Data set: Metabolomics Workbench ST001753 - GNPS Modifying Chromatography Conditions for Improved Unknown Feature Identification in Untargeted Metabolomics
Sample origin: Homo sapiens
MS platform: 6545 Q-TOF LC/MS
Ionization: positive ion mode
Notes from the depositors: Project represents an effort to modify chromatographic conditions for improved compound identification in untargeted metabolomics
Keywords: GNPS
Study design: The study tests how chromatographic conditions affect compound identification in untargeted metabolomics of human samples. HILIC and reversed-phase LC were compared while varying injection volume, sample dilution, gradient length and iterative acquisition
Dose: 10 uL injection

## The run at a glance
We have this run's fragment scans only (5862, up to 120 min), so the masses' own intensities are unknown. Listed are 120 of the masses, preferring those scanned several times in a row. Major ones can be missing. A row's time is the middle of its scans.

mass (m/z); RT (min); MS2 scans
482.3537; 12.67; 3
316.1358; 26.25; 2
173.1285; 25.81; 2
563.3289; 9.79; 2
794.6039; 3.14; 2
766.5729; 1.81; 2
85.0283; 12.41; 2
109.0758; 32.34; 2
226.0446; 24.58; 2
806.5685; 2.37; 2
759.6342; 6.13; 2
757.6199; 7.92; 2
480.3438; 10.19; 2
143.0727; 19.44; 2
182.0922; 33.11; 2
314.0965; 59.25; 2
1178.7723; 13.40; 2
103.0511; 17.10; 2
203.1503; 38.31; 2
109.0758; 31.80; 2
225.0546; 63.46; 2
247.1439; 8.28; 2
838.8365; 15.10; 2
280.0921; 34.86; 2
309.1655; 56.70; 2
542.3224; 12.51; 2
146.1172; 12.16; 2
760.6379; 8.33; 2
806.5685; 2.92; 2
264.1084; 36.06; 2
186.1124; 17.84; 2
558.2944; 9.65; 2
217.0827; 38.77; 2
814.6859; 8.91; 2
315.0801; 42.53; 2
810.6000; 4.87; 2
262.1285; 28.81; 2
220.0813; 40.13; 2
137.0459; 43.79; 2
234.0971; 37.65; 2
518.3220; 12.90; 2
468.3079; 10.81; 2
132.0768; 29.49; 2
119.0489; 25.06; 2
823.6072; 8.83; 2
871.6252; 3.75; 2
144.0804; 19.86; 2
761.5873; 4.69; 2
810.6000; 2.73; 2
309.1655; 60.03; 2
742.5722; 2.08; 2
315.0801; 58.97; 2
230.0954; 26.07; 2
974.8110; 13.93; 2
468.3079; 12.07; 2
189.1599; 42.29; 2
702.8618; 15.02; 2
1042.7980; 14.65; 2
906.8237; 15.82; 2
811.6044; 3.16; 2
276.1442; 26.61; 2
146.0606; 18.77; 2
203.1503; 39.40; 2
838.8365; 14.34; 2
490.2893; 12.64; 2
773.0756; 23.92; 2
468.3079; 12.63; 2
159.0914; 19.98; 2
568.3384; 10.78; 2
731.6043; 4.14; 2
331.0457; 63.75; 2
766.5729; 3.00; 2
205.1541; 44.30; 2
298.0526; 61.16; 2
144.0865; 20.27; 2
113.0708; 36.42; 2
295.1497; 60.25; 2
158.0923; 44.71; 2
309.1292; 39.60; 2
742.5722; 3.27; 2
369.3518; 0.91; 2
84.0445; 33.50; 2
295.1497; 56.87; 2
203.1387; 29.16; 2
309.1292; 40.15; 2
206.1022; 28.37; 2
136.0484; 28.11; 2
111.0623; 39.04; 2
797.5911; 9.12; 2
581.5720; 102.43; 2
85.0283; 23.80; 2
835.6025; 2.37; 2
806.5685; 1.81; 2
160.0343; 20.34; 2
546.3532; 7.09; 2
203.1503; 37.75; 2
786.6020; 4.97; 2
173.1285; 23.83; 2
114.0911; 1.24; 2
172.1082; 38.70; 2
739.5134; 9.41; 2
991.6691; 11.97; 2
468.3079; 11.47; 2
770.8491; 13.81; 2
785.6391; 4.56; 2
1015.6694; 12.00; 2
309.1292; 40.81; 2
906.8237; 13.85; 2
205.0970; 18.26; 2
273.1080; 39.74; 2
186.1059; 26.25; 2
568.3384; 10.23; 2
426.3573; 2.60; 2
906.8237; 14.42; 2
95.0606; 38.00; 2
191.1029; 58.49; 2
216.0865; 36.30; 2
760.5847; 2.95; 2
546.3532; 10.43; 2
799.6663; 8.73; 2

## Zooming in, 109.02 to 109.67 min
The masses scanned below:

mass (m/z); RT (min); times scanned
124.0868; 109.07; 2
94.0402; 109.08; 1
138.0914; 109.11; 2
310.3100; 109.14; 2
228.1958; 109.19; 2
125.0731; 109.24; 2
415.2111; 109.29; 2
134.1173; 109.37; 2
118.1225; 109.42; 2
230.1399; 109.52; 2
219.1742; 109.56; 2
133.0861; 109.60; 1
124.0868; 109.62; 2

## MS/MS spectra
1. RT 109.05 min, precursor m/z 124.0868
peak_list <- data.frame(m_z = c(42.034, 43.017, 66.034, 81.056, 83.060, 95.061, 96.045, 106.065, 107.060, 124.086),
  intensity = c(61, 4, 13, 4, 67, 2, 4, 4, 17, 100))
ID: The ion is C6H10N3+. (p = 1.00).
Peaks:
  m/z 42.034 C2H4N+ (loss of C4H6N2)
  m/z 66.034 C4H4N+ (loss of C2H6N2)
  m/z 83.060 C4H7N2+ (loss of C2H3N)
  m/z 107.060 C6H7N2+ (loss of NH3)
  m/z 124.086 precursor

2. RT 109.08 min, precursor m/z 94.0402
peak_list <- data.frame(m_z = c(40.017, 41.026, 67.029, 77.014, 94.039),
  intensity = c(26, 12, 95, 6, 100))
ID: Ion C4H4N3+, likely [M+H]+ of C4H3N3; structure open. (p = 0.98).
Chance of each structure for C4H3N3 [M+H]+:
  2-(aminomethylidene)propanedinitrile, N#CC(C#N)=CN: 0.25
  2-cyanoethanimidoyl cyanide, N#CCC(=N)C#N: 0.09
  2-(cyanomethylideneamino)acetonitrile, N#CC=NCC#N: 0.09
  something else: 0.57
Peaks:
  m/z 40.017 C2H2N+ (loss of C2H2N2)
  m/z 67.029 C3H3N2+ (loss of HCN)
  m/z 77.014 C4HN2+ (loss of NH3)
  m/z 94.039 precursor

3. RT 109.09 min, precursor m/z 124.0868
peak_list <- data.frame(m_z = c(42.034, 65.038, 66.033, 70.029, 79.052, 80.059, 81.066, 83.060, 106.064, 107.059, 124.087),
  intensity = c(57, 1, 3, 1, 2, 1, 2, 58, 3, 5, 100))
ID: The ion is C6H10N3+. (p = 0.98).
Peaks:
  m/z 42.034 C2H4N+ (loss of C4H6N2)
  m/z 66.033 C4H4N+ (loss of C2H6N2)
  m/z 83.060 C4H7N2+ (loss of C2H3N)
  m/z 107.059 C6H7N2+ (loss of NH3)
  m/z 124.087 precursor

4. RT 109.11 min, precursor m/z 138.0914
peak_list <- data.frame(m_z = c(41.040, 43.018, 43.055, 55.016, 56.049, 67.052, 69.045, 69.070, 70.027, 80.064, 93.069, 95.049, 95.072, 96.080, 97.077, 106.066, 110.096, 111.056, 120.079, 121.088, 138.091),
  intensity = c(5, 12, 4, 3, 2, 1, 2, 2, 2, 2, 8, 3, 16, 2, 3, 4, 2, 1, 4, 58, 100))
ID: Ion C8H12NO+, likely [M+H]+ of C8H11NO; structure open. (p = 0.72).
Chance of each structure:
  2,4,6-Trimethylpyridine 1-oxide, Cc1cc(C)[n+]([O-])c(C)c1 as [M+H]+: 0.25
  1-hydroxy-2,4,5-trimethylpyridin-1-ium, Cc1cc(C)[n+](O)cc1C as [M]+: 0.13
  1-hydroxy-2,3,6-trimethylpyridin-1-ium, Cc1ccc(C)[n+](O)c1C as [M]+: 0.09
  1-hydroxy-2,3,4-trimethylpyridin-1-ium, Cc1cc[n+](O)c(C)c1C as [M]+: 0.07
  2,3,5-trimethyl-1-oxidopyridin-1-ium, Cc1cc(C)c(C)[n+]([O-])c1 as [M+H]+: 0.04
  something else: 0.42
Peaks:
  m/z 41.040 C3H5+ (loss of C5H7NO)
  m/z 43.018 C2H3O+ (loss of C6H9N)
  m/z 43.055 C3H7+ (loss of C5H5NO)
  m/z 69.070 C5H9+ (loss of C3H3NO)
  m/z 93.069 C7H9+ (loss of CH3NO)
  m/z 95.049 C6H7O+ (loss of C2H5N)
  m/z 121.088 C8H11N+•
  m/z 138.091 precursor

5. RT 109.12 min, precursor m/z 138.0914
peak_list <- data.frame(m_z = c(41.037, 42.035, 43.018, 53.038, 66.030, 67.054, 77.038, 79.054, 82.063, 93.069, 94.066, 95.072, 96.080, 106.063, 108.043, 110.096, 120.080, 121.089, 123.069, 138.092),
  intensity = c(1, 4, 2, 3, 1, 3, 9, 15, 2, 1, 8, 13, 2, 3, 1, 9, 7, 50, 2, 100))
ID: Ion C8H12NO+, likely [M+H]+ of C8H11NO; structure open. (p = 0.73).
Chance of each structure:
  2,4,6-Trimethylpyridine 1-oxide, Cc1cc(C)[n+]([O-])c(C)c1 as [M+H]+: 0.25
  1-hydroxy-2,4,5-trimethylpyridin-1-ium, Cc1cc(C)[n+](O)cc1C as [M]+: 0.13
  1-hydroxy-2,3,6-trimethylpyridin-1-ium, Cc1ccc(C)[n+](O)c1C as [M]+: 0.09
  1-hydroxy-2,3,4-trimethylpyridin-1-ium, Cc1cc[n+](O)c(C)c1C as [M]+: 0.07
  2,3,5-trimethyl-1-oxidopyridin-1-ium, Cc1cc(C)c(C)[n+]([O-])c1 as [M+H]+: 0.04
  something else: 0.42
Peaks:
  m/z 42.035 C2H4N+ (loss of C6H8O)
  m/z 43.018 C2H3O+ (loss of C6H9N)
  m/z 53.038 C4H5+ (loss of C4H7NO)
  m/z 67.054 C5H7+ (loss of C3H5NO)
  m/z 77.038 C6H5+ (loss of C2H7NO)
  m/z 79.054 C6H7+ (loss of C2H5NO)
  m/z 94.066 C6H8N+ (loss of C2H4O)
  m/z 96.080 C6H10N+ (loss of C2H2O)
  m/z 110.096 C7H12N+ (loss of CO)
  m/z 120.080 C8H10N+ (loss of H2O)
  m/z 121.089 C8H11N+•
  m/z 138.092 precursor

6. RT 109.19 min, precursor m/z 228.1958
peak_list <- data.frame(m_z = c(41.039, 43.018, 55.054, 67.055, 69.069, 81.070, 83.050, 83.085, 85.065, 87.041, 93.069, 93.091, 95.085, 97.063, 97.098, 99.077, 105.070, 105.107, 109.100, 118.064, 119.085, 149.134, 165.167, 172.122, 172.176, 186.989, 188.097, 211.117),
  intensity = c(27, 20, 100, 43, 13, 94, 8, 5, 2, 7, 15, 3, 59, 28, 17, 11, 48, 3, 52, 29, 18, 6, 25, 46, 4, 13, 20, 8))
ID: The ion is C13H26NO2+. (p = 0.99).
Peaks:
  m/z 41.039 C3H5+
  m/z 43.018 C2H3O+
  m/z 55.054 C4H7+
  m/z 69.069 C5H9+
  m/z 81.070 C6H9+
  m/z 83.050 C5H7O+
  m/z 83.085 C6H11+
  m/z 95.085 C7H11+
  m/z 105.070 C8H9+
  m/z 109.100 C8H13+
  m/z 119.085 C9H11+

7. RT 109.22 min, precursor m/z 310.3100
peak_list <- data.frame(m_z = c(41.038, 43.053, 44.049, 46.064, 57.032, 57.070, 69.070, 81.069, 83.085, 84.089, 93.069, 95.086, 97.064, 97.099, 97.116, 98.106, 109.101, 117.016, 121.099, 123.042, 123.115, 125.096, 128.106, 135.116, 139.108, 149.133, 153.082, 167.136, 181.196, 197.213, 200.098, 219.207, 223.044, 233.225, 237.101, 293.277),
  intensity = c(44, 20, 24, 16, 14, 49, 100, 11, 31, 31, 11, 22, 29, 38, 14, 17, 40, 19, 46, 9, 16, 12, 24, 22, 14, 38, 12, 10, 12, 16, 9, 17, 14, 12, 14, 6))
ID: Tentatively the lipid FA 20:1 amide (C20H39NO, [M+H]+). (p = 0.60).
Peaks:
  m/z 41.038 C3H5+
  m/z 43.053 C3H7+
  m/z 44.049 C2H6N+
  m/z 46.064 C2H8N+
  m/z 57.070 C4H9+
  m/z 69.070 C5H9+
  m/z 81.069 C6H9+
  m/z 83.085 C6H11+
  m/z 93.069 C7H9+
  m/z 95.086 C7H11+
  m/z 97.064 C6H9O+
  m/z 109.101 C8H13+
  m/z 125.096 C8H13O+
  m/z 135.116 C10H15+
  m/z 233.225 C17H29+

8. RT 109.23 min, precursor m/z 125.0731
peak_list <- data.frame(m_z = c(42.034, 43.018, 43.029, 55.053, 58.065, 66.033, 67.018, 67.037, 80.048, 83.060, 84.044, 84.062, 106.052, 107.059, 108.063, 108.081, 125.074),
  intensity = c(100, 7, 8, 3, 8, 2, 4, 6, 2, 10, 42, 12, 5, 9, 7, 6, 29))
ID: The ion is C6H9N2O+. (p = 0.91).
Peaks:
  m/z 42.034 C2H4N+ (loss of C4H5NO)
  m/z 43.018 C2H3O+ (loss of C4H6N2)
  m/z 58.065 C3H8N+ (loss of C3HNO)
  m/z 67.018 C4H3O+ (loss of C2H6N2)
  m/z 83.060 C4H7N2+ (loss of C2H2O)
  m/z 84.044 C4H6NO+ (loss of C2H3N)
  m/z 107.059 C6H7N2+ (loss of H2O)

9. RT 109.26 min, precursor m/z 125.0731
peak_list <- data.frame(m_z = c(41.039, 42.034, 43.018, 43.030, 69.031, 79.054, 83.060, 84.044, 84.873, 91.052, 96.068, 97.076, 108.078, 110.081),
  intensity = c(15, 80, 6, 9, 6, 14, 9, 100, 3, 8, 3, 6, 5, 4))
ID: The ion is C6H9N2O+. (p = 0.91).
Peaks:
  m/z 41.039 C3H5+ (loss of C3H4N2O)
  m/z 42.034 C2H4N+ (loss of C4H5NO)
  m/z 43.018 C2H3O+ (loss of C4H6N2)
  m/z 83.060 C4H7N2+ (loss of C2H2O)
  m/z 84.044 C4H6NO+ (loss of C2H3N)
  m/z 97.076 C5H9N2+ (loss of CO)

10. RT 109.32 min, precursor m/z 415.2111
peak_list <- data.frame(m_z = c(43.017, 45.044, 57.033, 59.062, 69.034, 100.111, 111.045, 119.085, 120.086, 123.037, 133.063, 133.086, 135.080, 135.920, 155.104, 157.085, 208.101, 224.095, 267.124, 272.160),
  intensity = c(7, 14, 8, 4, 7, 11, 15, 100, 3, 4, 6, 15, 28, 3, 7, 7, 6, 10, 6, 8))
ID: The ion is C24H31O6+. (p = 0.98).
Peaks:
  m/z 57.033 C3H5O+
  m/z 69.034 C4H5O+
  m/z 119.085 C9H11+
  m/z 135.080 C9H11O+

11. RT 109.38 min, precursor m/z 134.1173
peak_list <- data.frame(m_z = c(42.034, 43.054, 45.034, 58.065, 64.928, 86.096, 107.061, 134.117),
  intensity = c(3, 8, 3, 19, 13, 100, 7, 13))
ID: The ion is C6H16NO2+. (p = 1.00). Class: Organonitrogen compounds.
Peaks:
  m/z 43.054 C3H7+ (loss of C3H9NO2)
  m/z 58.065 C3H8N+ (loss of C3H8O2)
  m/z 86.096 C5H12N+ (loss of CH4O2)
  m/z 134.117 precursor

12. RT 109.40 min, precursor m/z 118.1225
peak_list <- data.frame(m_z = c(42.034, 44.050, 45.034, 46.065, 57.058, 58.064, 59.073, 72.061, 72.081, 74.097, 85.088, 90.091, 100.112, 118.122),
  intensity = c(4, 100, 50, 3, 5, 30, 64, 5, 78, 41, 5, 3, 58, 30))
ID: [M+H]+ of N,N-Diethylethanolamine (C6H15NO); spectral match. CCN(CC)CCO Stereochemistry is not determined. Class: Organic nitrogen compounds > Organonitrogen compounds.
Peaks:
  m/z 44.050 C2H6N+ (loss of C4H10O)
  m/z 45.034 C2H5O+ (loss of C4H11N)
  m/z 46.065 C2H8N+ (loss of C4H8O)
  m/z 58.064 C3H8N+ (loss of C3H8O)
  m/z 72.081 C4H10N+ (loss of C2H6O)
  m/z 74.097 C4H12N+ (loss of C2H4O)
  m/z 100.112 C6H14N+ (loss of H2O)
  m/z 118.122 precursor

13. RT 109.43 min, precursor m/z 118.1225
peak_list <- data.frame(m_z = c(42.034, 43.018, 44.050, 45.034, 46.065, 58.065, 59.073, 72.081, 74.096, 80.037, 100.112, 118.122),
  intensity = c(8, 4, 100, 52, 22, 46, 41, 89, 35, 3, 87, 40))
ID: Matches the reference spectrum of N,N-Diethylethanolamine. Formula C6H15NO, ion [M+H]+, structure CCN(CC)CCO. Belongs to Organic nitrogen compounds > Organonitrogen compounds.
Peaks:
  m/z 44.050 C2H6N+ (loss of C4H10O)
  m/z 45.034 C2H5O+ (loss of C4H11N)
  m/z 46.065 C2H8N+ (loss of C4H8O)
  m/z 58.065 C3H8N+ (loss of C3H8O)
  m/z 72.081 C4H10N+ (loss of C2H6O)
  m/z 74.096 C4H12N+ (loss of C2H4O)
  m/z 100.112 C6H14N+ (loss of H2O)
  m/z 118.122 precursor

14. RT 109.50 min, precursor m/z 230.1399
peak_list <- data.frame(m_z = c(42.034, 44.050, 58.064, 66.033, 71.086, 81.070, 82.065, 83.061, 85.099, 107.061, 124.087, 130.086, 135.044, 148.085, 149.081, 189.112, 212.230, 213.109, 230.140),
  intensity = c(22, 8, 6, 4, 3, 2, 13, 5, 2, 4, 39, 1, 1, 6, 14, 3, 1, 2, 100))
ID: The ion is C12H16N5+. (p = 0.94). Class: Diazines.
Peaks:
  m/z 42.034 C2H4N+
  m/z 44.050 C2H6N+
  m/z 58.064 C3H8N+
  m/z 66.033 C4H4N+
  m/z 71.086 C5H11+
  m/z 81.070 C6H9+
  m/z 82.065 C5H8N+
  m/z 124.087 C6H10N3+
  m/z 149.081 C7H9N4+ (loss of C5H7N)
  m/z 230.140 precursor

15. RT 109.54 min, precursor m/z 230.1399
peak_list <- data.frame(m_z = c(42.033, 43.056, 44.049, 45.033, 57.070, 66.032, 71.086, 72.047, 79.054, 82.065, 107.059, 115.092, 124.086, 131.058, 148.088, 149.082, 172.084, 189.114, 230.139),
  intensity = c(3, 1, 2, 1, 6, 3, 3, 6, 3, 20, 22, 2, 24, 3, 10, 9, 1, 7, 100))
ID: The ion is C12H16N5+. (p = 0.94). Class: Diazines.
Peaks:
  m/z 42.033 C2H4N+
  m/z 44.049 C2H6N+
  m/z 57.070 C4H9+
  m/z 71.086 C5H11+
  m/z 79.054 C6H7+
  m/z 82.065 C5H8N+
  m/z 107.059 C6H7N2+
  m/z 124.086 C6H10N3+
  m/z 149.082 C7H9N4+ (loss of C5H7N)
  m/z 189.114 C10H13N4+ (loss of C2H3N)
  m/z 230.139 precursor

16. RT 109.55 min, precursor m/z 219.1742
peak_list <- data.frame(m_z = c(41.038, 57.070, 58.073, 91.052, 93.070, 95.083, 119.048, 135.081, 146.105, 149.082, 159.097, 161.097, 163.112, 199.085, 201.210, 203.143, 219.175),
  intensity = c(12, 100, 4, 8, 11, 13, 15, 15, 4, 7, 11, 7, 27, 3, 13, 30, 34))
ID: Ion C15H23O+, likely [M+H]+ of C15H22O; structure open. This scan alone may not settle the call. (p = 0.92).
Chance of each structure for C15H22O [M+H]+:
  3,5-Di-tert-butylbenzaldehyde, CC(C)(C)c1cc(C=O)cc(C(C)(C)C)c1: 0.38
  something else: 0.62
Peaks:
  m/z 41.038 C3H5+
  m/z 57.070 C4H9+
  m/z 93.070 C7H9+
  m/z 135.081 C9H11O+ (loss of C6H12)
  m/z 163.112 C11H15O+ (loss of C4H8)
  m/z 203.143 C14H19O+ (loss of CH4)
  m/z 219.175 precursor

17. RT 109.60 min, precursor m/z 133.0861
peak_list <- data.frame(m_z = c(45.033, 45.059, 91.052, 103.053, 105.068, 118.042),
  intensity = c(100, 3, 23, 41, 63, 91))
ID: Ion C6H13O3+, likely [M+H]+ of C6H12O3; structure open. Some main peaks are unassigned, so the spectrum may be mixed.

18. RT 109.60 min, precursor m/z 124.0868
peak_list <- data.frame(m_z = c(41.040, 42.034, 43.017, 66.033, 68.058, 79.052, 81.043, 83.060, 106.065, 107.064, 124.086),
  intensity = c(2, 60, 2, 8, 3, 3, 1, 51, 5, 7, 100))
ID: The ion is C6H10N3+. (p = 1.00).
Peaks:
  m/z 42.034 C2H4N+ (loss of C4H6N2)
  m/z 66.033 C4H4N+ (loss of C2H6N2)
  m/z 83.060 C4H7N2+ (loss of C2H3N)
  m/z 124.086 precursor

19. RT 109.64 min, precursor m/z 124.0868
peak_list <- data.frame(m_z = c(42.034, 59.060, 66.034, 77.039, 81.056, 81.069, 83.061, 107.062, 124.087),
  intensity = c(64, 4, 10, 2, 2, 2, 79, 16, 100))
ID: The ion is C6H10N3+. (p = 1.00).
Peaks:
  m/z 42.034 C2H4N+ (loss of C4H6N2)
  m/z 59.060 C2H7N2+ (loss of C4H3N)
  m/z 66.034 C4H4N+ (loss of C2H6N2)
  m/z 83.061 C4H7N2+ (loss of C2H3N)
  m/z 124.087 precursor

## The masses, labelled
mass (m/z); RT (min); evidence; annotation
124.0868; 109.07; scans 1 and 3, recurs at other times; C6H10N3+ (perhaps background, or a peak's tail)
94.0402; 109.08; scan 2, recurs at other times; probably C4H3N3 [M+H]+ (perhaps background, or a peak's tail)
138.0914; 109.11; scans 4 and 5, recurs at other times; probably C8H11NO [M+H]+ (perhaps background, or a peak's tail)
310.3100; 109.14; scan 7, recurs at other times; tentatively FA 20:1 amide, C20H39NO [M+H]+ (perhaps background, or a peak's tail)
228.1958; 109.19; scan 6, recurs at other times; C13H26NO2+ (perhaps background, or a peak's tail)
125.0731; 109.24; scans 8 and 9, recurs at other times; C6H9N2O+ (perhaps background, or a peak's tail)
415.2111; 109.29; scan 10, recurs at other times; C24H31O6+ (perhaps background, or a peak's tail)
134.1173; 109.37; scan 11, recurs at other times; C6H16NO2+ (perhaps background, or a peak's tail)
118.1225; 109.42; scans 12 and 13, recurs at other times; putatively N,N-Diethylethanolamine, C6H15NO [M+H]+, usually a lab contaminant (perhaps background, or a peak's tail)
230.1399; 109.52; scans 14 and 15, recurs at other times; C12H16N5+ (perhaps background, or a peak's tail)
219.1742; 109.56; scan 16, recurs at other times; probably C15H22O [M+H]+ (perhaps background, or a peak's tail)
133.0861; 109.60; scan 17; probably C6H12O3 [M+H]+ (the spectrum may be mixed)
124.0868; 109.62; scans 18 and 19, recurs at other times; C6H10N3+ (perhaps background, or a peak's tail)